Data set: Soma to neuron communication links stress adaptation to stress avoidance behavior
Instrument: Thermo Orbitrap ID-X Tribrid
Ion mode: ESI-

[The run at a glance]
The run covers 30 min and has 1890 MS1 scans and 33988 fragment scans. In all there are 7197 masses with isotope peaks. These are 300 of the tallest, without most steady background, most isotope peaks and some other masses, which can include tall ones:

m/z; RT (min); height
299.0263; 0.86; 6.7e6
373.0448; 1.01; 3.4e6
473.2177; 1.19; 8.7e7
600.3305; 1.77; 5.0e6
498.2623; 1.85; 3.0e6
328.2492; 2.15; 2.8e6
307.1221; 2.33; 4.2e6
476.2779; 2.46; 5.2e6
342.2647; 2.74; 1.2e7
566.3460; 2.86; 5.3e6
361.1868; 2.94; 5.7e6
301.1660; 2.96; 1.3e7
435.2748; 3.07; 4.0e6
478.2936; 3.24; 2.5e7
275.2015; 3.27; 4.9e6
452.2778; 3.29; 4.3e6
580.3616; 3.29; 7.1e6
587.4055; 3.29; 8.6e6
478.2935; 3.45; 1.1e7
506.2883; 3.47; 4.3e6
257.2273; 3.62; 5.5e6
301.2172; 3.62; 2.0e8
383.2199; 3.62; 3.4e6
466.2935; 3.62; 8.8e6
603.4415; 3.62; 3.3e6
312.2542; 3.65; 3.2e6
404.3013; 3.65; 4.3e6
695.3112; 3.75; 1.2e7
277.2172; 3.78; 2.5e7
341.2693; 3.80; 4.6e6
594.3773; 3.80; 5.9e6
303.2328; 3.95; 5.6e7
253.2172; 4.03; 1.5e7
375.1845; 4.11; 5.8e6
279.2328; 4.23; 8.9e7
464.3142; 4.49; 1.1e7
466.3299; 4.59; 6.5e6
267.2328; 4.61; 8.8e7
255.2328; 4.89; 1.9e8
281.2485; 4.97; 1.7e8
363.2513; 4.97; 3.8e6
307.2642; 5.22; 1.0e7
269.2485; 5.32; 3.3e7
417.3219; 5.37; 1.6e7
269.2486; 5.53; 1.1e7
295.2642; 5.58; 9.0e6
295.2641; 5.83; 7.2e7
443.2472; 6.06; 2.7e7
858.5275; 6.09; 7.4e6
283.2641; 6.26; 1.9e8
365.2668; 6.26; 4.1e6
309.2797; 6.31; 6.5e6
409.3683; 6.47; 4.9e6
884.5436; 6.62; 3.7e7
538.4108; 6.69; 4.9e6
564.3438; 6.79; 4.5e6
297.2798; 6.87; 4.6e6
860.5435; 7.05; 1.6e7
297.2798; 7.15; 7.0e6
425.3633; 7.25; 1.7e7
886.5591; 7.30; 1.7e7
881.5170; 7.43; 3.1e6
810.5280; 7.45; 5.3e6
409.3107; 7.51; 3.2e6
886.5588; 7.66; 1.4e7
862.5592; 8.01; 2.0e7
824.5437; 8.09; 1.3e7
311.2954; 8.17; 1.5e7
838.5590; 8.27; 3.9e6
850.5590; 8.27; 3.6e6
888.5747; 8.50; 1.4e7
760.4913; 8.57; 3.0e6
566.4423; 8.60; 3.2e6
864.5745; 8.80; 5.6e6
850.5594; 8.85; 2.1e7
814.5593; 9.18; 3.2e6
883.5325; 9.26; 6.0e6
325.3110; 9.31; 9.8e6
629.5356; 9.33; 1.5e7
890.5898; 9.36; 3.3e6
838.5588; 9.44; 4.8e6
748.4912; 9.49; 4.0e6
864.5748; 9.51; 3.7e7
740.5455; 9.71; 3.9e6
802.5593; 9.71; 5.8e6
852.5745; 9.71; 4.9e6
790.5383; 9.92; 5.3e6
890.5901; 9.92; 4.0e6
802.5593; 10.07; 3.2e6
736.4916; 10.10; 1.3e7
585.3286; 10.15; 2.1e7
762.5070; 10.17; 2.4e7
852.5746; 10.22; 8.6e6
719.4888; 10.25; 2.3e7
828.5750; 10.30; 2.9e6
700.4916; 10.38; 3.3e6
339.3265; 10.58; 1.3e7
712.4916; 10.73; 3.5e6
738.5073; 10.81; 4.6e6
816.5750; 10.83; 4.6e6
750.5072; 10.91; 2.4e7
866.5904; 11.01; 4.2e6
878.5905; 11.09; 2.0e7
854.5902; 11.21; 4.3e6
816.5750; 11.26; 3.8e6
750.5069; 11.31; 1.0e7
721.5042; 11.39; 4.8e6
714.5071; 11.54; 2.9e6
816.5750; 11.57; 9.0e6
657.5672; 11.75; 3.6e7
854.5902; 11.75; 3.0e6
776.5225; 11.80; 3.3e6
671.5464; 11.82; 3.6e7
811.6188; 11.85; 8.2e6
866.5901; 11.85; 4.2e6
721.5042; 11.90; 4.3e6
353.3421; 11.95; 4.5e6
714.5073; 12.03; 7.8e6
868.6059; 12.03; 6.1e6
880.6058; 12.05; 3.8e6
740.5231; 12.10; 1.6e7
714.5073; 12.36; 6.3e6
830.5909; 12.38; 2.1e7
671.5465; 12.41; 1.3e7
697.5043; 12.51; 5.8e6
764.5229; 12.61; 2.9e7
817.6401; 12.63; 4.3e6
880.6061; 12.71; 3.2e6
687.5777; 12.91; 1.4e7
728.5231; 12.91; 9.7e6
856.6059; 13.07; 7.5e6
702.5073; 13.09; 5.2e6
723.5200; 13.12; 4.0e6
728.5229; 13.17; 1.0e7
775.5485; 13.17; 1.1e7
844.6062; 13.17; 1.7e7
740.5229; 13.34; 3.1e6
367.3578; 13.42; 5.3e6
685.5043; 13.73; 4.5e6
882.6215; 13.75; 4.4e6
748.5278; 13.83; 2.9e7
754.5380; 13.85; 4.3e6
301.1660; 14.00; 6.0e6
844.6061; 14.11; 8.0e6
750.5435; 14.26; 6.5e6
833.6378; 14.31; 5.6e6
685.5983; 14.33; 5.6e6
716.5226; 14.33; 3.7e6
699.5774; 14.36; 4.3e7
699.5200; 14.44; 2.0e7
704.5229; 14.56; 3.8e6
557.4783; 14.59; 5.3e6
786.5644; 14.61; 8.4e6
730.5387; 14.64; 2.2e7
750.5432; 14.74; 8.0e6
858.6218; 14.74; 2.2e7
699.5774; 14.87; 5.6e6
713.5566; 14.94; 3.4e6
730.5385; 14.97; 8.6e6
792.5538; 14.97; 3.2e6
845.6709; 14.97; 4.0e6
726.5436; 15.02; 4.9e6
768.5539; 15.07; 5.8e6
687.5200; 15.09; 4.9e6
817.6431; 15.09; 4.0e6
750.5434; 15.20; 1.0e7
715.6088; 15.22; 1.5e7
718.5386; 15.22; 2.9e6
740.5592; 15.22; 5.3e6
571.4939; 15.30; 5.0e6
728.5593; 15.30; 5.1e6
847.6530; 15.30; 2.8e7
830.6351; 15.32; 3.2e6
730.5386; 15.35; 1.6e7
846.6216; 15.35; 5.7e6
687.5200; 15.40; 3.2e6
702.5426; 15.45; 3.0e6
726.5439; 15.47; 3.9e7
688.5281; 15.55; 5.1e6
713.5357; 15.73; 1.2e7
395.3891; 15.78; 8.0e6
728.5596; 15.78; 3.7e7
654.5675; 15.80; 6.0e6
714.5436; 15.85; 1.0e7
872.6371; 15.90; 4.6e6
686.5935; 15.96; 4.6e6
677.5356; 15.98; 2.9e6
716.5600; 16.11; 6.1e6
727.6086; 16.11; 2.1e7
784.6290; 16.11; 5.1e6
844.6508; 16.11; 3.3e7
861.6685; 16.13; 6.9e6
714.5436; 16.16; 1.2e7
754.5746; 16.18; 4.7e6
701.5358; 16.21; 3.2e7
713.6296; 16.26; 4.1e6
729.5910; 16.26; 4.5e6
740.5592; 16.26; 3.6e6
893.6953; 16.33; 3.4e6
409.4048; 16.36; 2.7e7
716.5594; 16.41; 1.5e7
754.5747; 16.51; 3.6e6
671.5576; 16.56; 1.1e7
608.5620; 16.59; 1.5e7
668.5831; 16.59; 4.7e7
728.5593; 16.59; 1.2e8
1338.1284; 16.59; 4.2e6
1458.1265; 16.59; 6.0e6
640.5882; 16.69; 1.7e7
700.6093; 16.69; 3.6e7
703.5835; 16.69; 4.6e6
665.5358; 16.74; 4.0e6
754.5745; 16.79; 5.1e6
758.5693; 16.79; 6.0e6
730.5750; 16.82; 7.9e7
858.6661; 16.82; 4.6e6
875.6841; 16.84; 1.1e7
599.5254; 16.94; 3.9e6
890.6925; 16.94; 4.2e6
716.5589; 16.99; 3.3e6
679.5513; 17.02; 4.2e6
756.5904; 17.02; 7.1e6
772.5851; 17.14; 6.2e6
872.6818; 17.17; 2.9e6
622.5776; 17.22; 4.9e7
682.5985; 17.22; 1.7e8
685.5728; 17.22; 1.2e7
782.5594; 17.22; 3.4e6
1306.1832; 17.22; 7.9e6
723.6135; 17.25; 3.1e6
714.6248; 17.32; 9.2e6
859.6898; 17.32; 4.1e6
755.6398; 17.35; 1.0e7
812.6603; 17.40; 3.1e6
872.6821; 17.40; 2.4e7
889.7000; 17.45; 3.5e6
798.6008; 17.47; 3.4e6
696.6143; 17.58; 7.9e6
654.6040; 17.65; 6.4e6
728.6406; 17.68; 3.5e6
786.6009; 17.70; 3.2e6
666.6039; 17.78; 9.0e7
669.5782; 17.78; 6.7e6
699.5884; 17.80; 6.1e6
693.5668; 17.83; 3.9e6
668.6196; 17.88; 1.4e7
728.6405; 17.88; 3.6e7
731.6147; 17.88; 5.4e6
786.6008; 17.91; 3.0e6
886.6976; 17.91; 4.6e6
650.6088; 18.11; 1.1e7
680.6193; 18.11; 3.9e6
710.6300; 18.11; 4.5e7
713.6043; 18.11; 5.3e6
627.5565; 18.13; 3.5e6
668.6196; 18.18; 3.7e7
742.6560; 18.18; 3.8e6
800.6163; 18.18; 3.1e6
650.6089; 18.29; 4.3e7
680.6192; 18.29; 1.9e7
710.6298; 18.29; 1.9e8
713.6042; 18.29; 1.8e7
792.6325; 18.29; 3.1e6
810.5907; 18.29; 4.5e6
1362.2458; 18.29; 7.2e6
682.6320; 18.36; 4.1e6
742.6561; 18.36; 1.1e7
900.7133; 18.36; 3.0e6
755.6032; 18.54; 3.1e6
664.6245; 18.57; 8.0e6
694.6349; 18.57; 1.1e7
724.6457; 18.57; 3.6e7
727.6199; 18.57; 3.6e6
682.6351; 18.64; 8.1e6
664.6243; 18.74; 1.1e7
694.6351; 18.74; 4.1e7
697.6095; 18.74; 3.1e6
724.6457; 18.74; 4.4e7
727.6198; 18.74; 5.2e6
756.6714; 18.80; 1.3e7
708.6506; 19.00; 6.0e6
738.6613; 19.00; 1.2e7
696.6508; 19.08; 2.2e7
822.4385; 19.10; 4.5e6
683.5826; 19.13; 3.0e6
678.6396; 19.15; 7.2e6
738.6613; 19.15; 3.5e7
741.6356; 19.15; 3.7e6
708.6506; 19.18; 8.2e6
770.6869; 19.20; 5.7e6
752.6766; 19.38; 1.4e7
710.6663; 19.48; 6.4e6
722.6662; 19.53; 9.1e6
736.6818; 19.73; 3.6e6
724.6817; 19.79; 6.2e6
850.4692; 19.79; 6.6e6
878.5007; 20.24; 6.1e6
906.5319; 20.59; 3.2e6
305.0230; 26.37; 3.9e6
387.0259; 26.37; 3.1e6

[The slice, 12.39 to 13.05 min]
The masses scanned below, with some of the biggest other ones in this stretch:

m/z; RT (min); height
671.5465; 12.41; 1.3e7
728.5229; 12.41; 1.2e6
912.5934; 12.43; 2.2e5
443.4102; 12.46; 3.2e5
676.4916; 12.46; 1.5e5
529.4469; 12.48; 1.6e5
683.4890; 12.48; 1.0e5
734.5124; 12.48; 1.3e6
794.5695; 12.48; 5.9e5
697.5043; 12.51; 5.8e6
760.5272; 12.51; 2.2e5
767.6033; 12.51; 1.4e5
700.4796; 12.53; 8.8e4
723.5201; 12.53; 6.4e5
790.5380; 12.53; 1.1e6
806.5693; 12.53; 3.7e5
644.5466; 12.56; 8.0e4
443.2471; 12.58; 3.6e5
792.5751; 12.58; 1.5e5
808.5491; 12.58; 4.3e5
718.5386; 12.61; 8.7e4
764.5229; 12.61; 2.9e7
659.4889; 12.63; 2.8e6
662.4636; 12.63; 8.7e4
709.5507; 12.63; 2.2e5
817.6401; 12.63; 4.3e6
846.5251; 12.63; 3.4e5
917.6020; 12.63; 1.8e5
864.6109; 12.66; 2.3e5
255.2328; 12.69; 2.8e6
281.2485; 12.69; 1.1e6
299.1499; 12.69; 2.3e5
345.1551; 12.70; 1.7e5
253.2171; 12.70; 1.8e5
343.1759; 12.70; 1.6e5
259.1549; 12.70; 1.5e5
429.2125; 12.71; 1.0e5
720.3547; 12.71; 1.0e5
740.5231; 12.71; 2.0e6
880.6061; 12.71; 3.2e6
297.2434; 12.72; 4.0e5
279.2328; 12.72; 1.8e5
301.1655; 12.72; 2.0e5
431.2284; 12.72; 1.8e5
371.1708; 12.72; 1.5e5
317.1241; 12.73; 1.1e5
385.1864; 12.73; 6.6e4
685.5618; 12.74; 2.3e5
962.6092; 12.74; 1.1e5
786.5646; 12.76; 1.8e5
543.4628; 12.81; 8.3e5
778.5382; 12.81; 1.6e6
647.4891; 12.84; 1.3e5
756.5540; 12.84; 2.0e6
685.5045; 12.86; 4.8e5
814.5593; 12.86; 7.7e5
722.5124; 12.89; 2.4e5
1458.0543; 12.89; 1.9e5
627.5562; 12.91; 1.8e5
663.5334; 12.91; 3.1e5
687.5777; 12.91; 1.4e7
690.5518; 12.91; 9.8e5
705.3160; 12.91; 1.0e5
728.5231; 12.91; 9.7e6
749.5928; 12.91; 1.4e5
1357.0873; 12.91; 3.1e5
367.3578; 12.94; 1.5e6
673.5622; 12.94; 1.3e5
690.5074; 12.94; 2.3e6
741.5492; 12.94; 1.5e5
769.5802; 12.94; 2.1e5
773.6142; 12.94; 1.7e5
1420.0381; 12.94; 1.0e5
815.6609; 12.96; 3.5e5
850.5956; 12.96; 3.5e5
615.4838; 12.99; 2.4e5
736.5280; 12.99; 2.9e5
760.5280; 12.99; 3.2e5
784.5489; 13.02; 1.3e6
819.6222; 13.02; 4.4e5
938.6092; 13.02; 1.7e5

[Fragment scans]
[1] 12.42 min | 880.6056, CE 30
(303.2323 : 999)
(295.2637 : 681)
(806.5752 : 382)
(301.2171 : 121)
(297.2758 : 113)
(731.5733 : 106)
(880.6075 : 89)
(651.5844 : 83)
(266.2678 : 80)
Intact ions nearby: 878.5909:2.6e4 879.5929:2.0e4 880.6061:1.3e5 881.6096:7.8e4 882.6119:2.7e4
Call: The ion is C49H87NO10P-. Estimated probability 1.00. Likely class: Glycerophospholipids.
Annotated peaks:
880.6075 = precursor
731.5733 = C45H80O5P-
651.5844 = C41H80O3P-
303.2323 = C20H31O2-
301.2171 = C20H29O2-
295.2637 = C19H35O2-

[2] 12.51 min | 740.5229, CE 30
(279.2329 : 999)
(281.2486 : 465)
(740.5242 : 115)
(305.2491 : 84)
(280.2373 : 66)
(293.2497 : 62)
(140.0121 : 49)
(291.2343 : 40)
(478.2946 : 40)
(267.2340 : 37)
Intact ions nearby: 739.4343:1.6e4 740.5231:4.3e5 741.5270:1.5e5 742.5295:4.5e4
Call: Lipid: PE 18:1_18:2 (C41H76NO8P, [M-H]-).
Annotated peaks:
740.5242 = precursor
305.2491 = C20H33O2-
281.2486 = C18H33O2-
279.2329 = C18H31O2-
140.0121 = C2H7NO4P-

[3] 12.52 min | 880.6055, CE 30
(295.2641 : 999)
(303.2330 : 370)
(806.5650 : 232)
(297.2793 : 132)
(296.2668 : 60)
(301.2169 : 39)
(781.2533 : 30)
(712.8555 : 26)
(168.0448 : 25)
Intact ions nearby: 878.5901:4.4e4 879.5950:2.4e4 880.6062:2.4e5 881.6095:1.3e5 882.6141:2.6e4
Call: The ion is C49H87NO10P-. Estimated probability 1.00. Likely class: Glycerophospholipids.
Annotated peaks:
303.2330 = C20H31O2-
297.2793 = C19H37O2-
295.2641 = C19H35O2-

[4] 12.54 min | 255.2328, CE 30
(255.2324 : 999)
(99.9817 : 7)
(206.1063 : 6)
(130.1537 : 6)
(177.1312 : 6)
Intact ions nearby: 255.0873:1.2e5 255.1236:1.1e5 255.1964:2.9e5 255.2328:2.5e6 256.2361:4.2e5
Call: Best ion formula, uncertain: C16H31O2-. A better scan would help confirm this.

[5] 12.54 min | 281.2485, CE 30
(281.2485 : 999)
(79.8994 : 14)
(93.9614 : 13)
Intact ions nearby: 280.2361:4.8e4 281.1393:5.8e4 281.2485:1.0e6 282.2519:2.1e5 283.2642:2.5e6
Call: Best ion formula, uncertain: C18H33O2-. A better scan would help confirm this.

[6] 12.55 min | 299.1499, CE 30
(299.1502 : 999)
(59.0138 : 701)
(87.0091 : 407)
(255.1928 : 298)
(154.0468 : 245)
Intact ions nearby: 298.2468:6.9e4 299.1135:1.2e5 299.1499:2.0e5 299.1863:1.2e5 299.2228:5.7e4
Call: Best ion formula, uncertain: C15H23O6-. Estimated probability 0.60. The spectrum may be mixed.
Annotated peaks:
299.1502 = precursor
87.0091 = C3H3O3-
59.0138 = C2H3O2-

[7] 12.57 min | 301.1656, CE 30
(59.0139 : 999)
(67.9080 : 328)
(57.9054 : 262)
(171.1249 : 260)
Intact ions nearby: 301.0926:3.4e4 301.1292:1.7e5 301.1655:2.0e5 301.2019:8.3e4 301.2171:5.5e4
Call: Best ion formula, uncertain: C15H25O6-. Estimated probability 0.77. The spectrum may be mixed.
Annotated peaks:
59.0139 = C2H3O2-

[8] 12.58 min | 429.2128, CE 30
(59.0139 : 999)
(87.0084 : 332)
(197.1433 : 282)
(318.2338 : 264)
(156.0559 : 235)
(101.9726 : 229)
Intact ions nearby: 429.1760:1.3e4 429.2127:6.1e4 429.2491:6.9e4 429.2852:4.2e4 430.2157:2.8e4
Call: Best ion formula, uncertain: C21H33O9-. A better scan would help confirm this. Estimated probability 0.71. The spectrum may be mixed.
Annotated peaks:
87.0084 = C3H3O3-
59.0139 = C2H3O2-

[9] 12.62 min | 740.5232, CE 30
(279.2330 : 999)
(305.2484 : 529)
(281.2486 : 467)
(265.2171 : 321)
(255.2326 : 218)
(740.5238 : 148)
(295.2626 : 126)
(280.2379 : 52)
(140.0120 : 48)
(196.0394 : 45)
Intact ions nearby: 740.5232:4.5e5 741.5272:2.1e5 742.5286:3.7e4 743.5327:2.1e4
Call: [M-H]- of PE 36:3, C41H76NO8P (rule-based lipid annotation).
Annotated peaks:
740.5238 = precursor
305.2484 = C20H33O2-
281.2486 = C18H33O2-
279.2330 = C18H31O2-
265.2171 = C17H29O2-
255.2326 = C16H31O2-
140.0120 = C2H7NO4P-

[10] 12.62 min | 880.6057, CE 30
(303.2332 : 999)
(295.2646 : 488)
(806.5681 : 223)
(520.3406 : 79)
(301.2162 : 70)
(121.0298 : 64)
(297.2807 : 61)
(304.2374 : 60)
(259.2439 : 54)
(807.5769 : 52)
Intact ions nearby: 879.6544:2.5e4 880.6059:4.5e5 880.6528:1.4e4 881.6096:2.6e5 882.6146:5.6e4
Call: Level 3: PC 19:1_20:4 | C47H84NO8P | [M+CH3COO]-.
Annotated peaks:
806.5681 = C46H81NO8P-
520.3406 = C26H51NO7P-
303.2332 = C20H31O2-
301.2162 = C20H29O2-
297.2807 = C19H37O2-
295.2646 = C19H35O2-
259.2439 = C19H31-
121.0298 = C7H5O2-

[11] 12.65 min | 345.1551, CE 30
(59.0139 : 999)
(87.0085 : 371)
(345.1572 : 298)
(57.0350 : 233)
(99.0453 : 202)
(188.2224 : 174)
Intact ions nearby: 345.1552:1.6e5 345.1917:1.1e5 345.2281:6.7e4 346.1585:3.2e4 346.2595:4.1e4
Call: The ion is C16H25O8-. Estimated probability 0.95.
Annotated peaks:
345.1572 = precursor
99.0453 = C5H7O2-
87.0085 = C3H3O3-
59.0139 = C2H3O2-
57.0350 = C3H5O-

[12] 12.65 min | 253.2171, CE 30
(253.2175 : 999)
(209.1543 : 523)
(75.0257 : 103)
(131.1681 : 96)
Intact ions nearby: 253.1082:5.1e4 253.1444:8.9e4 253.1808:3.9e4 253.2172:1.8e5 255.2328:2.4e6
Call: The ion is C16H29O2-. May be an in-source fragment. Estimated probability 1.00.
Annotated peaks:
253.2175 = precursor
209.1543 = C13H21O2-

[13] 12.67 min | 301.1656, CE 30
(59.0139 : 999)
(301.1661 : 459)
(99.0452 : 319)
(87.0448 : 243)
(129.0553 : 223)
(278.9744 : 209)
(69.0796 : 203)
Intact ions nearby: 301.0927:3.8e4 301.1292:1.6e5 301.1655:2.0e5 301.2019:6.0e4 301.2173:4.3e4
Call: The ion is C15H25O6-. Estimated probability 0.97.
Annotated peaks:
301.1661 = precursor
129.0553 = C6H9O3-
99.0452 = C5H7O2-
87.0448 = C4H7O2-
59.0139 = C2H3O2-

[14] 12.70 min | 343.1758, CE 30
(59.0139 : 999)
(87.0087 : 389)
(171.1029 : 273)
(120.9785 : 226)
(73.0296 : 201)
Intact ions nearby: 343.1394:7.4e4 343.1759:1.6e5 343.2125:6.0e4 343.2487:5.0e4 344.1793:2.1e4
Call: The ion is C17H27O7-. Estimated probability 0.94.
Annotated peaks:
171.1029 = C9H15O3-
87.0087 = C3H3O3-
73.0296 = C3H5O2-
59.0139 = C2H3O2-

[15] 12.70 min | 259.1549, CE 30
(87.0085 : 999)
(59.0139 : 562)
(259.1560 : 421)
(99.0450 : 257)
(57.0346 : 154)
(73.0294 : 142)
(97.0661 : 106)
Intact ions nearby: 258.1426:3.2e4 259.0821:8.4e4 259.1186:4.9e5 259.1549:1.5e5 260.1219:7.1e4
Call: The ion is C13H23O5-. Estimated probability 1.00.
Annotated peaks:
259.1560 = precursor
99.0450 = C5H7O2-
97.0661 = C6H9O-
87.0085 = C3H3O3-
73.0294 = C3H5O2-
59.0139 = C2H3O2-
57.0346 = C3H5O-

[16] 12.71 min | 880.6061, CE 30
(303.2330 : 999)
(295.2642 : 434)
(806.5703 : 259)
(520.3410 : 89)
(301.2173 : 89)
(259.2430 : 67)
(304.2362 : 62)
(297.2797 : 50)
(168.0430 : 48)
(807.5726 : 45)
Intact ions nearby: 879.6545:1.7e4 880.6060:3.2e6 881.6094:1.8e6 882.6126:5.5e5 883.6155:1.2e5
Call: Level 3: PC 19:1_20:4 | C47H84NO8P | [M+CH3COO]-.
Annotated peaks:
806.5703 = C46H81NO8P-
520.3410 = C26H51NO7P-
303.2330 = C20H31O2-
301.2173 = C20H29O2-
297.2797 = C19H37O2-
295.2642 = C19H35O2-
259.2430 = C19H31-
168.0430 = C4H11NO4P-

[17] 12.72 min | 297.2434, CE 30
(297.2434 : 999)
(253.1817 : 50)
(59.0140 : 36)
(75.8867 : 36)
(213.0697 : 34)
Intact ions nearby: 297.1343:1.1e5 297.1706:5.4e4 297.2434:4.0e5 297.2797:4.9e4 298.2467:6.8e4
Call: The ion is C18H33O3-. Estimated probability 0.97.
Annotated peaks:
297.2434 = precursor
253.1817 = C15H25O3-
59.0140 = C2H3O2-

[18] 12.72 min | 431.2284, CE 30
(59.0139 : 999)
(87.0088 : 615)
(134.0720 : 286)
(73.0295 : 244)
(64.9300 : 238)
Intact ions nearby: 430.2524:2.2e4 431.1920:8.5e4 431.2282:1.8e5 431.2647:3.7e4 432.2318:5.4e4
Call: The ion is C21H35O9-. Estimated probability 0.93.
Annotated peaks:
87.0088 = C3H3O3-
73.0295 = C3H5O2-
59.0139 = C2H3O2-

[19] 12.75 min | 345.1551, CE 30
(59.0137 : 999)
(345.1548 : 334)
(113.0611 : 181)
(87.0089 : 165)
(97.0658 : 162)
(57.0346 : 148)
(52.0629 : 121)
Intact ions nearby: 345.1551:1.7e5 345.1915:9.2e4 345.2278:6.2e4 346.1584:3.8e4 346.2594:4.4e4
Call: The ion is C16H25O8-. Estimated probability 0.97.
Annotated peaks:
345.1548 = precursor
113.0611 = C6H9O2-
97.0658 = C6H9O-
87.0089 = C3H3O3-
59.0137 = C2H3O2-
57.0346 = C3H5O-

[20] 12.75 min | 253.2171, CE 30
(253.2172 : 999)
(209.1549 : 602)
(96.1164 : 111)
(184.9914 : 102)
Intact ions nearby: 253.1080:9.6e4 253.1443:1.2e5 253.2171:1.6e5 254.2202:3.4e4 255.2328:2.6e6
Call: The ion is C16H29O2-. May be an in-source fragment. Estimated probability 0.98.
Annotated peaks:
253.2172 = precursor
209.1549 = C13H21O2-

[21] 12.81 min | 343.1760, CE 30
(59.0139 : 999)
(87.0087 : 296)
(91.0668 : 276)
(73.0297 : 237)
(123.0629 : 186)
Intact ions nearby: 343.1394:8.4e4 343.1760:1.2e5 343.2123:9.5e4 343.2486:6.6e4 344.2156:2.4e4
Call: The ion is C17H27O7-. Estimated probability 0.94.
Annotated peaks:
87.0087 = C3H3O3-
73.0297 = C3H5O2-
59.0139 = C2H3O2-

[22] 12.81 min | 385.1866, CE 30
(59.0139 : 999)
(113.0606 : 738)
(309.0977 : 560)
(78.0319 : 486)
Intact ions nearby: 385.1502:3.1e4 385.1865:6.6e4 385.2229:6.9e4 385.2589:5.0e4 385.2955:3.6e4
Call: Best ion formula, uncertain: C19H29O8-. A better scan would help confirm this. Estimated probability 0.86. The spectrum may be mixed.
Annotated peaks:
113.0606 = C6H9O2-
59.0139 = C2H3O2-

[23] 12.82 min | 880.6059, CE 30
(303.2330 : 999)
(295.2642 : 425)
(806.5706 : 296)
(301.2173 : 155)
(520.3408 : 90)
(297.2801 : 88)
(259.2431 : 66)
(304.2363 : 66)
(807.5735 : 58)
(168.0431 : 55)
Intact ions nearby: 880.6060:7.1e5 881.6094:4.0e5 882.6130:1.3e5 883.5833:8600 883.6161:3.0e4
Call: Lipid: PC 19:1_20:4 (C47H84NO8P, [M+CH3COO]-).
Annotated peaks:
806.5706 = C46H81NO8P-
520.3408 = C26H51NO7P-
303.2330 = C20H31O2-
301.2173 = C20H29O2-
297.2801 = C19H37O2-
295.2642 = C19H35O2-
259.2431 = C19H31-
168.0431 = C4H11NO4P-

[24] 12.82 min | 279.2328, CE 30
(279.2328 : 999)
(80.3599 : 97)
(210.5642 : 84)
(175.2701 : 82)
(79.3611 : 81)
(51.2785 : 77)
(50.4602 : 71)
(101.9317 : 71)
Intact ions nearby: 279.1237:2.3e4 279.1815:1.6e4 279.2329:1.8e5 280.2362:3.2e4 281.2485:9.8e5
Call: The ion is C18H31O2-. May be an in-source fragment.

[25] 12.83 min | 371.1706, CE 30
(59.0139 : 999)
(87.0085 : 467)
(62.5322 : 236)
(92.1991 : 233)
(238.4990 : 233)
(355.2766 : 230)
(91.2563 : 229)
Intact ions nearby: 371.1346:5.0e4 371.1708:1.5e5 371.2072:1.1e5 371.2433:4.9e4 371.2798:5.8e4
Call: The ion is C18H27O8-. Estimated probability 0.97. The spectrum may be mixed.
Annotated peaks:
87.0085 = C3H3O3-
59.0139 = C2H3O2-

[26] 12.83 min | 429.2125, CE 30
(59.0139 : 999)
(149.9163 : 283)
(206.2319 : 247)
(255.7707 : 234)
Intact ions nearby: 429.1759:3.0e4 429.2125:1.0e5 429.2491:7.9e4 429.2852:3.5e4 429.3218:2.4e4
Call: Best ion formula, uncertain: C21H33O9-. Estimated probability 0.75. The spectrum may be mixed.
Annotated peaks:
59.0139 = C2H3O2-

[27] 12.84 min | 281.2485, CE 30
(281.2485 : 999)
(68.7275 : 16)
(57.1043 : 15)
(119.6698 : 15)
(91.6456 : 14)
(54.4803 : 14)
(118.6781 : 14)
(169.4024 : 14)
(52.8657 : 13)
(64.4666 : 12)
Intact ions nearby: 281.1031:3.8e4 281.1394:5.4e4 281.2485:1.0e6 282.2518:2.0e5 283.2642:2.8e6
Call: Best ion formula, uncertain: C18H33O2-. A better scan would help confirm this.

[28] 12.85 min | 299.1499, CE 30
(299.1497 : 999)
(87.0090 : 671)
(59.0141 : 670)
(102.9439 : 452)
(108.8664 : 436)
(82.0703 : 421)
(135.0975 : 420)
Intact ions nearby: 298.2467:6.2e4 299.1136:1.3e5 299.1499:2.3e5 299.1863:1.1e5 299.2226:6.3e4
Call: The ion is C15H23O6-. A better scan would help confirm this. The spectrum may be mixed.

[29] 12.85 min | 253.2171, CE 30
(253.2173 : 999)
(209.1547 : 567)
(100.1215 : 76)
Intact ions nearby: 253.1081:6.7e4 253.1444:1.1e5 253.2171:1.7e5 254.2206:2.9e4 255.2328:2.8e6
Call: The ion is C16H29O2-. A better scan would help confirm this. Estimated probability 0.98. The spectrum may be mixed.
Annotated peaks:
253.2173 = precursor
209.1547 = C13H21O2-

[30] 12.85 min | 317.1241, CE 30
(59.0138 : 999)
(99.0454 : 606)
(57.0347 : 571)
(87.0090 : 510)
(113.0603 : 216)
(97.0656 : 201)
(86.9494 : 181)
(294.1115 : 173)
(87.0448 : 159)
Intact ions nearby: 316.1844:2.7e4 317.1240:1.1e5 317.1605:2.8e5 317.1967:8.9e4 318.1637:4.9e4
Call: Best ion formula, uncertain: C14H21O8-. Estimated probability 0.57. The spectrum may be mixed.
Annotated peaks:
113.0603 = C6H9O2-
99.0454 = C5H7O2-
97.0656 = C6H9O-
87.0448 = C4H7O2-
87.0090 = C3H3O3-
59.0138 = C2H3O2-
57.0347 = C3H5O-

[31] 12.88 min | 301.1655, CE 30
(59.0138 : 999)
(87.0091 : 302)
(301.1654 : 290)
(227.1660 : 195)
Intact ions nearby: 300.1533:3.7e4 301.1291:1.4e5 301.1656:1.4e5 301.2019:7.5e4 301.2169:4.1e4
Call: The ion is C15H25O6-. Estimated probability 0.99.
Annotated peaks:
301.1654 = precursor
227.1660 = C13H23O3-
87.0091 = C3H3O3-
59.0138 = C2H3O2-

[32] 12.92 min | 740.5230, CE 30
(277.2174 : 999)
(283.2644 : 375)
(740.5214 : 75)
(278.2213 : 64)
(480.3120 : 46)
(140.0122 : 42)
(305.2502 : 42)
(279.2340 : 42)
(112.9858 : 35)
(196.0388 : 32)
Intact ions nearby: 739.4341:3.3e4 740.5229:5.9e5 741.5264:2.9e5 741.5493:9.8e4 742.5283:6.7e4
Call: Lipid: PE 18:0_18:3 (C41H76NO8P, [M-H]-).
Annotated peaks:
740.5214 = precursor
283.2644 = C18H35O2-
277.2174 = C18H29O2-
140.0122 = C2H7NO4P-

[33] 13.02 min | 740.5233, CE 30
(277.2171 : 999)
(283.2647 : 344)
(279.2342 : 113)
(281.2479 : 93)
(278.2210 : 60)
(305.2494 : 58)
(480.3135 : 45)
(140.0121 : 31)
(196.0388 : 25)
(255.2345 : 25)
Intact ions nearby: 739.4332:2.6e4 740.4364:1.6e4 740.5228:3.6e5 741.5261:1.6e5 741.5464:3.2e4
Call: Level 3: PE 18:0_18:3 | C41H76NO8P | [M-H]-.
Annotated peaks:
305.2494 = C20H33O2-
283.2647 = C18H35O2-
281.2479 = C18H33O2-
277.2171 = C18H29O2-

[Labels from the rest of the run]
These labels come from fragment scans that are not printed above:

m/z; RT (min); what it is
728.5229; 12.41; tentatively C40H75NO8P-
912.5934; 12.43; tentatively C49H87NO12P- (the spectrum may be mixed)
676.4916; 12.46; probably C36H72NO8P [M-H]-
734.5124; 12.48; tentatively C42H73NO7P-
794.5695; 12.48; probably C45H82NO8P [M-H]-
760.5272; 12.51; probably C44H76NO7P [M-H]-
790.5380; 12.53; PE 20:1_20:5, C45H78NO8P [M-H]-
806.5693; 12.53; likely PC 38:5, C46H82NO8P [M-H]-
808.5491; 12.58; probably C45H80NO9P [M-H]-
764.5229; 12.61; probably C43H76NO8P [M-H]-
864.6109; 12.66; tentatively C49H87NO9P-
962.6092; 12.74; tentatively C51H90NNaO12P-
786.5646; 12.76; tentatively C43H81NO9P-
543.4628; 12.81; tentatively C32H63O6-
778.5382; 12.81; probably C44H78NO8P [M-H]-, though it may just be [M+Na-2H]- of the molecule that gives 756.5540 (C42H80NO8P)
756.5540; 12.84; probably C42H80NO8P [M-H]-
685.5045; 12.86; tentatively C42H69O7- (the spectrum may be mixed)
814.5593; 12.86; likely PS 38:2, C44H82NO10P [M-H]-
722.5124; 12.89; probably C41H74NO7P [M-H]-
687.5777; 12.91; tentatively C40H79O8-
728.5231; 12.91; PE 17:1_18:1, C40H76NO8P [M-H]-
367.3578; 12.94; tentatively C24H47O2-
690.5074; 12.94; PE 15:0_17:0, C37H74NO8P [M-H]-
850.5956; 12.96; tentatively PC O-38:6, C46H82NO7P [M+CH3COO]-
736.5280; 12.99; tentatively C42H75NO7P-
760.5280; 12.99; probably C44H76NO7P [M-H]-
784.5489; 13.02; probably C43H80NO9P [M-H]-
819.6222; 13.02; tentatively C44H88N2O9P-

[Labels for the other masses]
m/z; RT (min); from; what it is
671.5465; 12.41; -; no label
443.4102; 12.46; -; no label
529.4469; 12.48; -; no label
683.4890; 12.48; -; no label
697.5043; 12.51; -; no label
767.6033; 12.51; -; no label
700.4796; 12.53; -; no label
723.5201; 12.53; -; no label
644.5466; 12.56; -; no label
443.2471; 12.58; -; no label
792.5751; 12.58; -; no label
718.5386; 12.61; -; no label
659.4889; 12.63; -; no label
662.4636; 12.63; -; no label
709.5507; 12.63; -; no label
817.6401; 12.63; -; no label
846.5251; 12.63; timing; probably [M-H+CH3COONa]- of the molecule that gives 764.5229 (C43H76NO8P)
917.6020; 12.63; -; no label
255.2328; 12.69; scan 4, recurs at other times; tentatively C16H31O2- (perhaps background, or a peak's tail)
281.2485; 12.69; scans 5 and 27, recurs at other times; tentatively C18H33O2- (perhaps background, or a peak's tail)
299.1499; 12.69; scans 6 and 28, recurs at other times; tentatively C15H23O6- (the spectrum may be mixed) (perhaps background, or a peak's tail)
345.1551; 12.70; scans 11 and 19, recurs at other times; C16H25O8- (perhaps background, or a peak's tail)
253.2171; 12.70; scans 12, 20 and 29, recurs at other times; C16H29O2- (perhaps background, or a peak's tail)
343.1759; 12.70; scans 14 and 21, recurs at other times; C17H27O7- (perhaps background, or a peak's tail)
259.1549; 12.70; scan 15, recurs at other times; C13H23O5- (perhaps background, or a peak's tail)
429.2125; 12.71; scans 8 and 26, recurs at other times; tentatively C21H33O9- (the spectrum may be mixed) (perhaps background, or a peak's tail)
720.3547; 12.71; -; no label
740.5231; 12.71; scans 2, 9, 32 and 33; PE 18:1_18:2, C41H76NO8P [M-H]-
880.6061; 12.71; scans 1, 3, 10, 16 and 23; PC 19:1_20:4, C47H84NO8P [M+CH3COO]-
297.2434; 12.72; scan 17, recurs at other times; C18H33O3- (perhaps background, or a peak's tail)
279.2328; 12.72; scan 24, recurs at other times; probably C18H31O2- (perhaps background, or a peak's tail)
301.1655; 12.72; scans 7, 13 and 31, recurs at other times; tentatively C15H25O6- (the spectrum may be mixed) (perhaps background, or a peak's tail)
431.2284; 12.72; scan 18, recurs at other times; C21H35O9- (perhaps background, or a peak's tail)
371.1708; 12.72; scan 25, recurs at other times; C18H27O8- (the spectrum may be mixed) (perhaps background, or a peak's tail)
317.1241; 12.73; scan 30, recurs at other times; tentatively C14H21O8- (the spectrum may be mixed) (perhaps background, or a peak's tail)
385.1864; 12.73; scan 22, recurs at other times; tentatively C19H29O8- (the spectrum may be mixed) (perhaps background, or a peak's tail)
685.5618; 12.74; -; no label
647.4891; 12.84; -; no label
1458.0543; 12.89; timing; probably [2M-H]- of the molecule that gives 728.5231 (PE 17:1_18:1)
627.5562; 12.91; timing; probably [M-H]- of the molecule that gives 687.5777 (tentatively C38H76O6)
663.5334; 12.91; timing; probably [M+Cl]- of the molecule that gives 687.5777 (tentatively C38H76O6)
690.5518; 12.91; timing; probably [M+NO3]- of the molecule that gives 687.5777 (tentatively C38H76O6)
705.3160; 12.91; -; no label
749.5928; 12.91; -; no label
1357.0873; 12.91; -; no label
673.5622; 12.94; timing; probably [M+HCOO]- of the molecule that gives 687.5777 (tentatively C38H76O6)
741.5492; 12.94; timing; probably [M+CF3COO]- of the molecule that gives 687.5777 (tentatively C38H76O6)
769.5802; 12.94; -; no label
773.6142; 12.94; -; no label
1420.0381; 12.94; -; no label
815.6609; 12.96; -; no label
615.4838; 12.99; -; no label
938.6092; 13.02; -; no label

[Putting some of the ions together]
- At 12.61 min, 2 masses probably come from one molecule, C43H76NO8P: 764.5229 [M-H]- and 846.5251 [M-H+CH3COONa]-.
- At 12.91 min, 2 masses probably come from one molecule, PE 17:1_18:1 (C40H76NO8P): 728.5231 [M-H]- and 1458.0543 [2M-H]-.
- At 12.91 min, 6 masses probably come from one molecule, C38H76O6: 687.5777 [M+CH3COO]-, 627.5562 [M-H]-, 673.5622 [M+HCOO]-, 663.5334 [M+Cl]-, 690.5518 [M+NO3]- and 741.5492 [M+CF3COO]-.